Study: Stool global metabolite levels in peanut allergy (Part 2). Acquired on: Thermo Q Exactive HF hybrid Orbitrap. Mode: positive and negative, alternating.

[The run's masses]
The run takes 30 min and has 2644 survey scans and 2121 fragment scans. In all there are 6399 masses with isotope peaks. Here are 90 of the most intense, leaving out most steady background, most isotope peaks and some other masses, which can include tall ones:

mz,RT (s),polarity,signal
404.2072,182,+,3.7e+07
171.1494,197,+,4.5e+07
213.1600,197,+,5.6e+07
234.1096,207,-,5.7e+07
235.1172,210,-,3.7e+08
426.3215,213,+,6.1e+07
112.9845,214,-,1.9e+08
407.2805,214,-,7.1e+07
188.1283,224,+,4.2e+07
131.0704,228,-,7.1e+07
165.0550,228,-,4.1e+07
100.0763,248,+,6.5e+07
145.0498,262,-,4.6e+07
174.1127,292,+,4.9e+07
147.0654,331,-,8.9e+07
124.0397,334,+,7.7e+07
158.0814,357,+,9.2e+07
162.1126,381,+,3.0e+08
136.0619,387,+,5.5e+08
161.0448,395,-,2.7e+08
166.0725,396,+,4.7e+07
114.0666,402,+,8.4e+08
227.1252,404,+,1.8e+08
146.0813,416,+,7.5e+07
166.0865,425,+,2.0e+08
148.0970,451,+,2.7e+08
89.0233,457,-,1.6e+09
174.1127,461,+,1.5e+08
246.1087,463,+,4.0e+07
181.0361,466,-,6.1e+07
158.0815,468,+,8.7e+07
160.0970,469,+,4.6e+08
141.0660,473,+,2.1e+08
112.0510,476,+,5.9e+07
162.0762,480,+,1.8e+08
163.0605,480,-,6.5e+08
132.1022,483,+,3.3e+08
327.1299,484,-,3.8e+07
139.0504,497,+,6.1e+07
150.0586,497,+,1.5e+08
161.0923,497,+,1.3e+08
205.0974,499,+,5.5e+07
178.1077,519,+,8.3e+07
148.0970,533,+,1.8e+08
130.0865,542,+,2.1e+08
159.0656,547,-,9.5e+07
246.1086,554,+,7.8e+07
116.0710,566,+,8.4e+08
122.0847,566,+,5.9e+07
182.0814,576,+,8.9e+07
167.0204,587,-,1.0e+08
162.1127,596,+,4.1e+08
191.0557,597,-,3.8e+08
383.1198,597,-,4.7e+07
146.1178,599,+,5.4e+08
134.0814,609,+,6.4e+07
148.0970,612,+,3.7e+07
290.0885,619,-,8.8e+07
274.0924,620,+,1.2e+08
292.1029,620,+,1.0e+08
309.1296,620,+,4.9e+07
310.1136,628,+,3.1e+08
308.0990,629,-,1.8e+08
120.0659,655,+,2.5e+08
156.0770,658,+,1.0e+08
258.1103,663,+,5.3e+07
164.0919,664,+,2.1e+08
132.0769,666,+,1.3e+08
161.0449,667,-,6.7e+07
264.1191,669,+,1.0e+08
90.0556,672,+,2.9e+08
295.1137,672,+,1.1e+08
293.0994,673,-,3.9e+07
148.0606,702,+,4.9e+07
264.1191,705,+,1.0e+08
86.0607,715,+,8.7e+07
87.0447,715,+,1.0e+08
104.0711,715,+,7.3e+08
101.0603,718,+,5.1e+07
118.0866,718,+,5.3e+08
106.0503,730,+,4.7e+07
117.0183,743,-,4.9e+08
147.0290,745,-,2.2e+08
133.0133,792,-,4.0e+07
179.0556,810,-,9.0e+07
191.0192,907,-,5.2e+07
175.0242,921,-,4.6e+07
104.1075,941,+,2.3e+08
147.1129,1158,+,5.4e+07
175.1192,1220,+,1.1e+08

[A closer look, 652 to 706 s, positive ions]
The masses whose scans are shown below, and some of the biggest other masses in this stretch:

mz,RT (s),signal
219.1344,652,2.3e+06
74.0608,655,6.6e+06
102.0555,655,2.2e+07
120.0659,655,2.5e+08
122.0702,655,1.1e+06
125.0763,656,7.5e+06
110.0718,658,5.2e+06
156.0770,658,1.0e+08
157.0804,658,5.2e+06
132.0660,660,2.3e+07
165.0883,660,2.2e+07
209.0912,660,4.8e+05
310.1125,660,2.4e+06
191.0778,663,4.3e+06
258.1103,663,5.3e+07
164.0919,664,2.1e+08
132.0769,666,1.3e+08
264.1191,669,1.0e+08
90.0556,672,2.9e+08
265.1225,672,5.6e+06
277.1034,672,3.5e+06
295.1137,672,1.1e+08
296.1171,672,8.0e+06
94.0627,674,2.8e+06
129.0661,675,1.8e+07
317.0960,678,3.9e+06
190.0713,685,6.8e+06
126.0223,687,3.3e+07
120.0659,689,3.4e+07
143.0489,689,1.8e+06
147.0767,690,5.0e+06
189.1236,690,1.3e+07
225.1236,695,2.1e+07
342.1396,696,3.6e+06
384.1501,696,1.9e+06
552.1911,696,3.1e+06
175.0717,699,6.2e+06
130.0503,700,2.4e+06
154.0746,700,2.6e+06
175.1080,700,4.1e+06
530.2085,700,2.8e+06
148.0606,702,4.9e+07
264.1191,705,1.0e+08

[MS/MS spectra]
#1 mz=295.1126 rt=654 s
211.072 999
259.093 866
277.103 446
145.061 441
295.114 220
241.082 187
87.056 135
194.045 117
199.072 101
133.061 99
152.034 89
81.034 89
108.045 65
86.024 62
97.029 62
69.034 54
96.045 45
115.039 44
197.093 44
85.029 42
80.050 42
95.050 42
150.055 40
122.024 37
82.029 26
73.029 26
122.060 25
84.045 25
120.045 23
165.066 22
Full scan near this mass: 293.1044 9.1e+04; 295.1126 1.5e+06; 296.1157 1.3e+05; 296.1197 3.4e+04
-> C10H19N2O8+; most likely C10H18N2O8 as [M+H]+. No structure assigned. Class: Carboxylic acids and derivatives.
Annotated peaks: 295.114: C10H19N2O8+ (precursor); 277.103: C10H17N2O7+ (loss of H2O); 259.093: C10H15N2O6+ (loss of 2 H2O); 241.082: C10H13N2O5+ (loss of 3 H2O); 211.072: C9H11N2O4+; 199.072: C8H11N2O4+; 197.093: C9H13N2O3+; 194.045: C9H8NO4+; 152.034: C7H6NO3+; 145.061: C5H9N2O3+; 133.061: C4H9N2O3+; 115.039: C5H7O3+; 108.045: C6H6NO+; 97.029: C5H5O2+; 96.045: C5H6NO+; 95.050: C6H7O+; 87.056: C3H7N2O+; 86.024: C3H4NO2+; 85.029: C4H5O2+; 81.034: C5H5O+; 80.050: C5H6N+; 69.034: C4H5O+
Chance of each structure for C10H18N2O8 [M+H]+: Fructose-asparagine, NC(=O)CC(NCC(=O)C(O)C(O)C(O)CO)C(=O)O, p=25%; NC(=O)CC(NCC1(O)OCC(O)C(O)C1O)C(=O)O, p=4%; NC(=O)CC(NC(C=O)C(O)C(O)C(O)CO)C(=O)O (in silico), p=4%; something else, p=67%

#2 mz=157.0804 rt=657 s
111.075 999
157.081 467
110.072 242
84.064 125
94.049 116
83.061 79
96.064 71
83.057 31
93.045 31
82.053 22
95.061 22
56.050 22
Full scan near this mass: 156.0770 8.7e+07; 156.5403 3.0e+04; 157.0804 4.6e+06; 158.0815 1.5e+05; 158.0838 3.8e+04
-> Composition C6H10N3O2+; not identified further. What was isolated is the M+1 isotope of that ion.

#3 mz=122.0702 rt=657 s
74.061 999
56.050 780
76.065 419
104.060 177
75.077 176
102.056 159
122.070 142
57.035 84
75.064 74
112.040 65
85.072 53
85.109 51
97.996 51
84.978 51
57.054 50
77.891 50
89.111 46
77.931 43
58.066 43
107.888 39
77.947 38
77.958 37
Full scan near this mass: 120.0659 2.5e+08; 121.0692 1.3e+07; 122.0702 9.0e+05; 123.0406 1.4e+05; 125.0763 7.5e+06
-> Precursor loses H2O to 104.060, CH2O2 to 76.065. Fragments with one fitting formula: 74.061 C3H8NO+, 57.035 C3H5O+, 56.050 C3H6N+. No confident formula. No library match.

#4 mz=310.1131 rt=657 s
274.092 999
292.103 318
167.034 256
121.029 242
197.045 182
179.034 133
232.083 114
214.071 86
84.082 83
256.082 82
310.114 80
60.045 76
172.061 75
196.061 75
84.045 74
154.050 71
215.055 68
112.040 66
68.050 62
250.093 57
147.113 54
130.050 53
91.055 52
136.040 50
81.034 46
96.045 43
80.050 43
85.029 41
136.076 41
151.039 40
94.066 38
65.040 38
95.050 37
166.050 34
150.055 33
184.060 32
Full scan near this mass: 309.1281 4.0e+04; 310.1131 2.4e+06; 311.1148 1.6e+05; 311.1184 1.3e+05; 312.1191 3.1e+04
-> Neutral formula C11H19NO9 ([M+H]+); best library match N-acetylneuraminate, SMILES CC(=O)NC1C(O)CC(O)(C(=O)O)OC1C(O)C(O)CO. The isomer Aceneuramic acid (CC(=O)NC(C(O)CC(=O)C(=O)O)C(O)C(O)C(O)CO) fits about as well. Belongs to Organic oxygen compounds > Organooxygen compounds.
Annotated peaks: 310.114: C11H20NO9+ (precursor); 292.103: C11H18NO8+ (loss of H2O); 274.092: C11H16NO7+ (loss of 2 H2O); 256.082: C11H14NO6+ (loss of 3 H2O); 250.093: C9H16NO7+ (loss of C2H4O2); 232.083: C9H14NO6+ (loss of C2H6O3); 215.055: C9H11O6+; 214.071: C9H12NO5+; 197.045: C9H9O5+; 196.061: C9H10NO4+; 184.060: C8H10NO4+; 179.034: C9H7O4+; 172.061: C7H10NO4+; 167.034: C8H7O4+; 166.050: C8H8NO3+; 154.050: C7H8NO3+; 151.039: C8H7O3+; 150.055: C8H8NO2+; 136.040: C7H6NO2+; 130.050: C5H8NO3+; 121.029: C7H5O2+; 112.040: C5H6NO2+; 96.045: C5H6NO+; 95.050: C6H7O+; 85.029: C4H5O2+; 84.045: C4H6NO+; 81.034: C5H5O+; 68.050: C4H6N+; 60.045: C2H6NO+

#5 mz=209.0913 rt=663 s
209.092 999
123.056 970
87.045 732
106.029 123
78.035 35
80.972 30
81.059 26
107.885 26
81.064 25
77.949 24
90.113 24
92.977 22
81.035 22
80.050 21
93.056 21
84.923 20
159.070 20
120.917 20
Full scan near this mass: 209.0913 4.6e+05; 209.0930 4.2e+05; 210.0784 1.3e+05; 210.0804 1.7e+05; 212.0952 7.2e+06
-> Likely 4-(3-carbamoylpyridin-1-ium-1-yl)butanoic acid, NC(=O)c1ccc[n+](CCCC(=O)O)c1 (C10H13N2O3, [M]+).
Annotated peaks: 209.092: C10H13N2O3+ (precursor); 123.056: C6H7N2O+ (loss of C4H6O2); 106.029: C6H4NO+; 87.045: C4H7O2+
Chance of each structure for C10H13N2O3 [M]+: 4-(3-carbamoylpyridin-1-ium-1-yl)butanoic acid, NC(=O)c1ccc[n+](CCCC(=O)O)c1, p=70%; something else, p=30%

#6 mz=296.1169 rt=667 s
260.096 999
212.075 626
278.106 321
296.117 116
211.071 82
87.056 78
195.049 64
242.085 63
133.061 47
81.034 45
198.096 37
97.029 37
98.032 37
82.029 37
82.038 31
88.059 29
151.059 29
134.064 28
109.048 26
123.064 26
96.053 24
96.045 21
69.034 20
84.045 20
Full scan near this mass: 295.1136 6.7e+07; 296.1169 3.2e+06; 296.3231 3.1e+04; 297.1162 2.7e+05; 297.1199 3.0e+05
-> Composition C10H19N2O8+; not identified further. What was isolated is the M+1 isotope of that ion.

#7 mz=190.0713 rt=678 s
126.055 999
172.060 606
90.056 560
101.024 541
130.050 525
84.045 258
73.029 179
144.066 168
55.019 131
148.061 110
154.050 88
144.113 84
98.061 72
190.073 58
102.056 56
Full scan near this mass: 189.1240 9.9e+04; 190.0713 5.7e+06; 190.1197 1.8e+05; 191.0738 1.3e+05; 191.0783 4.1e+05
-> Tentatively 4-(1-carboxyethylamino)-4-oxobutanoic acid, CC(NC(=O)CCC(=O)O)C(=O)O (C7H11NO5, [M+H]+). Class: Carboxylic acids and derivatives.
Annotated peaks: 190.073: C7H12NO5+ (precursor); 172.060: C7H10NO4+ (loss of H2O); 154.050: C7H8NO3+ (loss of 2 H2O); 148.061: C5H10NO4+ (loss of C2H2O); 144.066: C6H10NO3+ (loss of CH2O2); 130.050: C5H8NO3+ (loss of C2H4O2); 126.055: C6H8NO2+ (loss of CH2O2 + H2O); 101.024: C4H5O3+ (loss of C3H7NO2); 98.061: C5H8NO+ (loss of C2H4O4); 90.056: C3H8NO2+; 84.045: C4H6NO+; 73.029: C3H5O2+; 55.019: C3H3O+
Chance of each structure for C7H11NO5 [M+H]+: 4-(1-carboxyethylamino)-4-oxobutanoic acid, CC(NC(=O)CCC(=O)O)C(=O)O, p=68%; something else, p=32%

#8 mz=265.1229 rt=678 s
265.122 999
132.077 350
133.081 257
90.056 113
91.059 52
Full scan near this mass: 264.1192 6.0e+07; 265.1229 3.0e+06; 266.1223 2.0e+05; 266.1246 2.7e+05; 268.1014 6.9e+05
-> Tentatively Creatine riboside, CN(CC(=O)O)C(N)=NC1OC(CO)C(O)C1O (C9H17N3O6, [M+H]+). What was isolated is the M+1 isotope of that ion.

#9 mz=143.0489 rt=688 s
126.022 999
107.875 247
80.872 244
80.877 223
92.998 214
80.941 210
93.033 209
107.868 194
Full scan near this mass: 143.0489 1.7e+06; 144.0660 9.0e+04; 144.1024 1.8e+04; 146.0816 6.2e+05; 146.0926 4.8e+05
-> Tentative composition C2H11N2O3S+. Much of the strong signal is not assigned to this ion.

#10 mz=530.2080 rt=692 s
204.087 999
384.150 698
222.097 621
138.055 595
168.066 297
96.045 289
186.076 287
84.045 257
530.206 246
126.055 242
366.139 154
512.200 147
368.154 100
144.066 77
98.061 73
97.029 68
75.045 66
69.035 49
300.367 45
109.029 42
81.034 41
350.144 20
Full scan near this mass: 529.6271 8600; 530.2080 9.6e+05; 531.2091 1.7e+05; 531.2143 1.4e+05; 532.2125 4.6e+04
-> C20H36NO15+; most likely C20H35NO15 as [M+H]+. No structure assigned. Class: Organooxygen compounds.
Annotated peaks: 530.206: C20H36NO15+ (precursor); 512.200: C20H34NO14+ (loss of H2O); 384.150: C14H26NO11+; 368.154: C14H26NO10+; 366.139: C14H24NO10+; 222.097: C8H16NO6+; 204.087: C8H14NO5+; 186.076: C8H12NO4+; 168.066: C8H10NO3+; 144.066: C6H10NO3+; 138.055: C7H8NO2+; 126.055: C6H8NO2+; 109.029: C6H5O2+; 98.061: C5H8NO+; 97.029: C5H5O2+; 96.045: C5H6NO+; 84.045: C4H6NO+; 81.034: C5H5O+; 75.045: C3H7O2+; 69.035: C4H5O+
Chance of each structure for C20H35NO15 [M+H]+: Glycan Le-X Trisaccharide, CC(=O)NC1C(O)OC(CO)C(OC2OC(CO)C(O)C(O)C2O)C1OC1OC(C)C(O)C(O)C1O, p=10%; globo-H, CC(=O)NC1C(O)OC(CO)C(O)C1OC1OC(CO)C(O)C(O)C1OC1OC(C)C(O)C(O)C1O, p=7%; Lewis X Trisaccharide, CC(=O)NC(C=O)C(OC1OC(C)C(O)C(O)C1O)C(OC1OC(CO)C(O)C(O)C1O)C(O)CO, p=5%; Glycan Le-A Trisaccharide, CC(=O)NC1C(O)OC(CO)C(OC2OC(C)C(O)C(O)C2O)C1OC1OC(CO)C(O)C(O)C1O, p=4%; CC(=O)NC(C=O)C(OC1OC(CO)C(O)C(O)C1O)C(OC1OC(C)C(O)C(O)C1O)C(O)CO, p=3%; something else, p=71%

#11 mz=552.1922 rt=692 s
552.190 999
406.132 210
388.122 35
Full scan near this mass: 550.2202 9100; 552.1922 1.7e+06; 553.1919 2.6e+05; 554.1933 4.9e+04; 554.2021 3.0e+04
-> Elutes with scan 10, and the two masses fit one molecule, C20H35NO15, as [M+H]+ there and [M+Na]+ here. [M+Na]+ of C20H35NO15; probably Glycan A-Trisaccharide, CC(=O)NC1C(OC2C(O)C(CO)OC(O)C2OC2OC(C)C(O)C(O)C2O)OC(CO)C(O)C1O or a near isomer. Class: Organooxygen compounds. A better scan would help confirm this.
Annotated peaks: 552.190: C20H35NNaO15+ (precursor); 406.132: C14H25NNaO11+; 388.122: C14H23NNaO10+
Chance of each structure for C20H35NO15 [M+Na]+: Glycan A-Trisaccharide, CC(=O)NC1C(OC2C(O)C(CO)OC(O)C2OC2OC(C)C(O)C(O)C2O)OC(CO)C(O)C1O, p=21%; Glycan Le-A Trisaccharide, CC(=O)NC1C(O)OC(CO)C(OC2OC(C)C(O)C(O)C2O)C1OC1OC(CO)C(O)C(O)C1O, p=14%; CC(=O)NC1C(O)OC(CO)C(OC2OC(CO)C(O)C(OC3OC(C)C(O)C(O)C3O)C2O)C1O, p=11%; CC(=O)NC1C(O)OC(COC2OC(C)C(O)C(O)C2O)C(O)C1OC1OC(CO)C(O)C(O)C1O, p=7%; 3-deoxy-Gal-(1->3)-Gal-(1->4)-Glc-NHAc, CC(=O)NC1OC(CO)C(OC2OC(CO)C(O)C(OC3OC(CO)C(O)CC3O)C2O)C(O)C1O, p=4%; something else, p=43%

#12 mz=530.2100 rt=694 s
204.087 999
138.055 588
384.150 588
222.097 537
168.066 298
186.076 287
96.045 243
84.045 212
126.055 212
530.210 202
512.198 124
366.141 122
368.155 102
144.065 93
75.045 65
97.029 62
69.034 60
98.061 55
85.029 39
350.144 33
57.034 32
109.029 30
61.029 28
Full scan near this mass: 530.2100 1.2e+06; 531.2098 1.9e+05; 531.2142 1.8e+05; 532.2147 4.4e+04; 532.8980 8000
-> Elutes with scan 11, and together they fit one molecule, C20H35NO15, as [M+Na]+ there and [M+H]+ here. That would make the ion C20H36NO15+.
Annotated peaks: 530.210: C20H36NO15+ (precursor); 512.198: C20H34NO14+ (loss of H2O); 384.150: C14H26NO11+; 368.155: C14H26NO10+; 366.141: C14H24NO10+; 222.097: C8H16NO6+; 204.087: C8H14NO5+; 186.076: C8H12NO4+; 168.066: C8H10NO3+; 144.065: C6H10NO3+; 138.055: C7H8NO2+; 126.055: C6H8NO2+; 98.061: C5H8NO+; 97.029: C5H5O2+; 96.045: C5H6NO+; 84.045: C4H6NO+; 75.045: C3H7O2+; 69.034: C4H5O+
Chance of each structure for C20H35NO15 [M+H]+: Glycan Le-X Trisaccharide, CC(=O)NC1C(O)OC(CO)C(OC2OC(CO)C(O)C(O)C2O)C1OC1OC(C)C(O)C(O)C1O, p=10%; globo-H, CC(=O)NC1C(O)OC(CO)C(O)C1OC1OC(CO)C(O)C(O)C1OC1OC(C)C(O)C(O)C1O, p=7%; Lewis X Trisaccharide, CC(=O)NC(C=O)C(OC1OC(C)C(O)C(O)C1O)C(OC1OC(CO)C(O)C(O)C1O)C(O)CO, p=5%; Glycan Le-A Trisaccharide, CC(=O)NC1C(O)OC(CO)C(OC2OC(C)C(O)C(O)C2O)C1OC1OC(CO)C(O)C(O)C1O, p=4%; CC(=O)NC(C=O)C(OC1OC(CO)C(O)C(O)C1O)C(OC1OC(C)C(O)C(O)C1O)C(O)CO, p=3%; something else, p=71%

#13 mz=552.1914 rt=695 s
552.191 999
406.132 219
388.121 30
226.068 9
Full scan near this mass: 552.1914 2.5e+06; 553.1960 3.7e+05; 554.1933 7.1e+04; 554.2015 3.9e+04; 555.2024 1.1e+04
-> Elutes with scan 10, and together they fit one molecule, C20H35NO15, as [M+H]+ there and [M+Na]+ here. Tentatively Glycan A-Trisaccharide, CC(=O)NC1C(OC2C(O)C(CO)OC(O)C2OC2OC(C)C(O)C(O)C2O)OC(CO)C(O)C1O or a related isomer (C20H35NO15, [M+Na]+). Class: Organooxygen compounds.
Annotated peaks: 552.191: C20H35NNaO15+ (precursor); 406.132: C14H25NNaO11+; 388.121: C14H23NNaO10+
Chance of each structure for C20H35NO15 [M+Na]+: Glycan A-Trisaccharide, CC(=O)NC1C(OC2C(O)C(CO)OC(O)C2OC2OC(C)C(O)C(O)C2O)OC(CO)C(O)C1O, p=35%; Glycan Le-A Trisaccharide, CC(=O)NC1C(O)OC(CO)C(OC2OC(C)C(O)C(O)C2O)C1OC1OC(CO)C(O)C(O)C1O, p=13%; CC(=O)NC1C(O)OC(CO)C(OC2OC(CO)C(O)C(OC3OC(C)C(O)C(O)C3O)C2O)C1O, p=9%; CC(=O)NC1C(O)OC(COC2OC(C)C(O)C(O)C2O)C(O)C1OC1OC(CO)C(O)C(O)C1O, p=8%; alpha-Fucp-(1->6)-[beta-Galp-(1->4)]-2-GlcpNAc, CC(=O)NC1C(O)OC(COC2OC(C)C(O)C(O)C2O)C(OC2OC(CO)C(O)C(O)C2O)C1O, p=5%; something else, p=30%

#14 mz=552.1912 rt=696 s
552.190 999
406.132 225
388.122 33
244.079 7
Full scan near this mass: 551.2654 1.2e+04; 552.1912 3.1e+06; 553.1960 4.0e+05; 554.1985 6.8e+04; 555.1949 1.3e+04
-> Elutes with scan 10, and together they fit one molecule, C20H35NO15, as [M+H]+ there and [M+Na]+ here. [M+Na]+ of C20H35NO15; probably Glycan A-Trisaccharide, CC(=O)NC1C(OC2C(O)C(CO)OC(O)C2OC2OC(C)C(O)C(O)C2O)OC(CO)C(O)C1O or a near isomer. Class: Organooxygen compounds.
Annotated peaks: 552.190: C20H35NNaO15+ (precursor); 406.132: C14H25NNaO11+; 388.122: C14H23NNaO10+
Chance of each structure for C20H35NO15 [M+Na]+: Glycan A-Trisaccharide, CC(=O)NC1C(OC2C(O)C(CO)OC(O)C2OC2OC(C)C(O)C(O)C2O)OC(CO)C(O)C1O, p=24%; Glycan Le-A Trisaccharide, CC(=O)NC1C(O)OC(CO)C(OC2OC(C)C(O)C(O)C2O)C1OC1OC(CO)C(O)C(O)C1O, p=15%; CC(=O)NC1C(O)OC(CO)C(OC2OC(CO)C(O)C(OC3OC(C)C(O)C(O)C3O)C2O)C1O, p=12%; CC(=O)NC1C(O)OC(COC2OC(C)C(O)C(O)C2O)C(O)C1OC1OC(CO)C(O)C(O)C1O, p=8%; 3-deoxy-Gal-(1->3)-Gal-(1->4)-Glc-NHAc, CC(=O)NC1OC(CO)C(OC2OC(CO)C(O)C(OC3OC(CO)C(O)CC3O)C2O)C(O)C1O, p=5%; something else, p=36%

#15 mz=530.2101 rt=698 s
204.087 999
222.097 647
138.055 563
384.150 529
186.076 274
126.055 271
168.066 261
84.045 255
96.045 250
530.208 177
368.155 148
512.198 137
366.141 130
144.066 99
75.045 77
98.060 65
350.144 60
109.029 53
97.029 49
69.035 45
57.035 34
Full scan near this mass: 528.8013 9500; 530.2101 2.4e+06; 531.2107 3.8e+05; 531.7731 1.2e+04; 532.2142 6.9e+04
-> Elutes with scan 11, and the two masses fit one molecule, C20H35NO15, as [M+Na]+ there and [M+H]+ here. The ion is then C20H36NO15+.
Annotated peaks: 530.208: C20H36NO15+ (precursor); 512.198: C20H34NO14+ (loss of H2O); 384.150: C14H26NO11+; 368.155: C14H26NO10+; 366.141: C14H24NO10+; 350.144: C14H24NO9+; 222.097: C8H16NO6+; 204.087: C8H14NO5+; 186.076: C8H12NO4+; 168.066: C8H10NO3+; 144.066: C6H10NO3+; 138.055: C7H8NO2+; 126.055: C6H8NO2+; 109.029: C6H5O2+; 98.060: C5H8NO+; 97.029: C5H5O2+; 96.045: C5H6NO+; 84.045: C4H6NO+; 75.045: C3H7O2+; 69.035: C4H5O+
Chance of each structure for C20H35NO15 [M+H]+: Glycan Le-X Trisaccharide, CC(=O)NC1C(O)OC(CO)C(OC2OC(CO)C(O)C(O)C2O)C1OC1OC(C)C(O)C(O)C1O, p=10%; globo-H, CC(=O)NC1C(O)OC(CO)C(O)C1OC1OC(CO)C(O)C(O)C1OC1OC(C)C(O)C(O)C1O, p=7%; Lewis X Trisaccharide, CC(=O)NC(C=O)C(OC1OC(C)C(O)C(O)C1O)C(OC1OC(CO)C(O)C(O)C1O)C(O)CO, p=5%; Glycan Le-A Trisaccharide, CC(=O)NC1C(O)OC(CO)C(OC2OC(C)C(O)C(O)C2O)C1OC1OC(CO)C(O)C(O)C1O, p=4%; CC(=O)NC(C=O)C(OC1OC(CO)C(O)C(O)C1O)C(OC1OC(C)C(O)C(O)C1O)C(O)CO, p=3%; something else, p=71%

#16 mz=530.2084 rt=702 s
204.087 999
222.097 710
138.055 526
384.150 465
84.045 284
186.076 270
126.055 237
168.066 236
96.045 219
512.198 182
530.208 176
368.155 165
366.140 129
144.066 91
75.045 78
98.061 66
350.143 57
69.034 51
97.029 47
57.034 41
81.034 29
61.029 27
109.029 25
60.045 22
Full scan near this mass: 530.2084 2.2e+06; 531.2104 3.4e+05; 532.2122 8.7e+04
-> Comes out with scan 11, and the two masses fit one molecule, C20H35NO15, as [M+Na]+ there and [M+H]+ here. So this ion is probably C20H36NO15+.
Annotated peaks: 530.208: C20H36NO15+ (precursor); 512.198: C20H34NO14+ (loss of H2O); 384.150: C14H26NO11+; 368.155: C14H26NO10+; 366.140: C14H24NO10+; 350.143: C14H24NO9+; 222.097: C8H16NO6+; 204.087: C8H14NO5+; 186.076: C8H12NO4+; 168.066: C8H10NO3+; 144.066: C6H10NO3+; 138.055: C7H8NO2+; 126.055: C6H8NO2+; 98.061: C5H8NO+; 97.029: C5H5O2+; 96.045: C5H6NO+; 84.045: C4H6NO+; 75.045: C3H7O2+; 69.034: C4H5O+; 57.034: C3H5O+
Chance of each structure for C20H35NO15 [M+H]+: Glycan Le-X Trisaccharide, CC(=O)NC1C(O)OC(CO)C(OC2OC(CO)C(O)C(O)C2O)C1OC1OC(C)C(O)C(O)C1O, p=10%; globo-H, CC(=O)NC1C(O)OC(CO)C(O)C1OC1OC(CO)C(O)C(O)C1OC1OC(C)C(O)C(O)C1O, p=7%; Lewis X Trisaccharide, CC(=O)NC(C=O)C(OC1OC(C)C(O)C(O)C1O)C(OC1OC(CO)C(O)C(O)C1O)C(O)CO, p=5%; Glycan Le-A Trisaccharide, CC(=O)NC1C(O)OC(CO)C(OC2OC(C)C(O)C(O)C2O)C1OC1OC(CO)C(O)C(O)C1O, p=4%; CC(=O)NC(C=O)C(OC1OC(CO)C(O)C(O)C1O)C(OC1OC(C)C(O)C(O)C1O)C(O)CO, p=3%; something else, p=71%

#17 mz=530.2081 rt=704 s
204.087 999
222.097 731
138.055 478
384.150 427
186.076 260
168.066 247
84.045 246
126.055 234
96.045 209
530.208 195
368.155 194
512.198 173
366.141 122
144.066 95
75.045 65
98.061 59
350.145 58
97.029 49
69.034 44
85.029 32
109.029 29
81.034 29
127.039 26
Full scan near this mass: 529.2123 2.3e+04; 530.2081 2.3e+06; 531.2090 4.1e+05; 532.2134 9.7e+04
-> Appears at about the same time as scan 11, and together they fit one molecule, C20H35NO15, as [M+Na]+ there and [M+H]+ here. So this ion is probably C20H36NO15+.
Annotated peaks: 530.208: C20H36NO15+ (precursor); 512.198: C20H34NO14+ (loss of H2O); 384.150: C14H26NO11+; 368.155: C14H26NO10+; 366.141: C14H24NO10+; 350.145: C14H24NO9+; 222.097: C8H16NO6+; 204.087: C8H14NO5+; 186.076: C8H12NO4+; 168.066: C8H10NO3+; 144.066: C6H10NO3+; 138.055: C7H8NO2+; 126.055: C6H8NO2+; 98.061: C5H8NO+; 97.029: C5H5O2+; 96.045: C5H6NO+; 84.045: C4H6NO+; 75.045: C3H7O2+; 69.034: C4H5O+
Chance of each structure for C20H35NO15 [M+H]+: Glycan Le-X Trisaccharide, CC(=O)NC1C(O)OC(CO)C(OC2OC(CO)C(O)C(O)C2O)C1OC1OC(C)C(O)C(O)C1O, p=10%; globo-H, CC(=O)NC1C(O)OC(CO)C(O)C1OC1OC(CO)C(O)C(O)C1OC1OC(C)C(O)C(O)C1O, p=7%; Lewis X Trisaccharide, CC(=O)NC(C=O)C(OC1OC(C)C(O)C(O)C1O)C(OC1OC(CO)C(O)C(O)C1O)C(O)CO, p=5%; Glycan Le-A Trisaccharide, CC(=O)NC1C(O)OC(CO)C(OC2OC(C)C(O)C(O)C2O)C1OC1OC(CO)C(O)C(O)C1O, p=4%; CC(=O)NC(C=O)C(OC1OC(CO)C(O)C(O)C1O)C(OC1OC(C)C(O)C(O)C1O)C(O)CO, p=3%; something else, p=71%

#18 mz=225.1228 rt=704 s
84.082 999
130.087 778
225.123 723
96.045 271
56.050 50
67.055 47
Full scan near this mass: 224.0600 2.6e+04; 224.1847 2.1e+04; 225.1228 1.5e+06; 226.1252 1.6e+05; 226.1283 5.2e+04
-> Composition C11H17N2O3+; not identified further. Class: Carboxylic acids and derivatives.
Annotated peaks: 225.123: C11H17N2O3+ (precursor); 130.087: C6H12NO2+ (loss of C5H5NO); 96.045: C5H6NO+; 84.082: C5H10N+; 67.055: C5H7+; 56.050: C3H6N+

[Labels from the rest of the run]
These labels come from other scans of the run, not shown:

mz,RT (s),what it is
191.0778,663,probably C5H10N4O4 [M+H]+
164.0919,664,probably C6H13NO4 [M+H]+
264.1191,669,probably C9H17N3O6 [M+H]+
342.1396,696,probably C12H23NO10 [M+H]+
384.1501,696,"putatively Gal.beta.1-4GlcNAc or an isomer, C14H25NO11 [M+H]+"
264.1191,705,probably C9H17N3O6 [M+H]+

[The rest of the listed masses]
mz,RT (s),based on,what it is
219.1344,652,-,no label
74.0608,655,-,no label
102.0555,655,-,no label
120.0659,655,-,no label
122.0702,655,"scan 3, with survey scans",probably an isotope peak of 120.0659
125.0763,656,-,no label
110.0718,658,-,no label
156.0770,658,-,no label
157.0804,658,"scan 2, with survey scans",probably an isotope peak of 156.0770
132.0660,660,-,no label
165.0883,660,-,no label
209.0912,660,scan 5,"likely 4-(3-carbamoylpyridin-1-ium-1-yl)butanoic acid, C10H13N2O3 [M]+"
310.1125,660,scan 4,"putatively N-acetylneuraminate or an isomer, C11H19NO9 [M+H]+"
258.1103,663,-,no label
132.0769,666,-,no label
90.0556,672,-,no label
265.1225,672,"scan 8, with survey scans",probably an isotope peak of 264.1191
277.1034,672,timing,probably [M+H-H2O]+ of the molecule that gives 295.1137 (C10H18N2O8)
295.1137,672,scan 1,probably C10H18N2O8 [M+H]+
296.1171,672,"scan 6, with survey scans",probably an isotope peak of 295.1137
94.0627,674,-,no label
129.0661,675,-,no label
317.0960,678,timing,probably [M+Na]+ of the molecule that gives 295.1137 (C10H18N2O8)
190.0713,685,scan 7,"tentatively 4-(1-carboxyethylamino)-4-oxobutanoic acid, C7H11NO5 [M+H]+"
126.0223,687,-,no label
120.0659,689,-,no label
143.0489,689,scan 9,tentatively C2H11N2O3S+ (the spectrum may be mixed)
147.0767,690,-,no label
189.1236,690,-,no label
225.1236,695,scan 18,C11H17N2O3+
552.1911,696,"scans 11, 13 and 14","likely Glycan A-Trisaccharide or an isomer, C20H35NO15 [M+Na]+"
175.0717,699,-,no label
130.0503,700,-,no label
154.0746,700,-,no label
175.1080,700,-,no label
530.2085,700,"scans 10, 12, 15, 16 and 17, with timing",probably [M+H]+ of the molecule that gives 552.1911 (likely Glycan A-Trisaccharide or an isomer)
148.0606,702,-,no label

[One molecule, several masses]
- At 672 s, 3 masses probably come from one molecule, C10H18N2O8: 295.1137 [M+H]+, 317.0960 [M+Na]+ and 277.1034 [M+H-H2O]+.
- At 696 s, 2 masses probably come from one molecule, likely Glycan A-Trisaccharide or an isomer (C20H35NO15): 552.1911 [M+Na]+ and 530.2085 [M+H]+.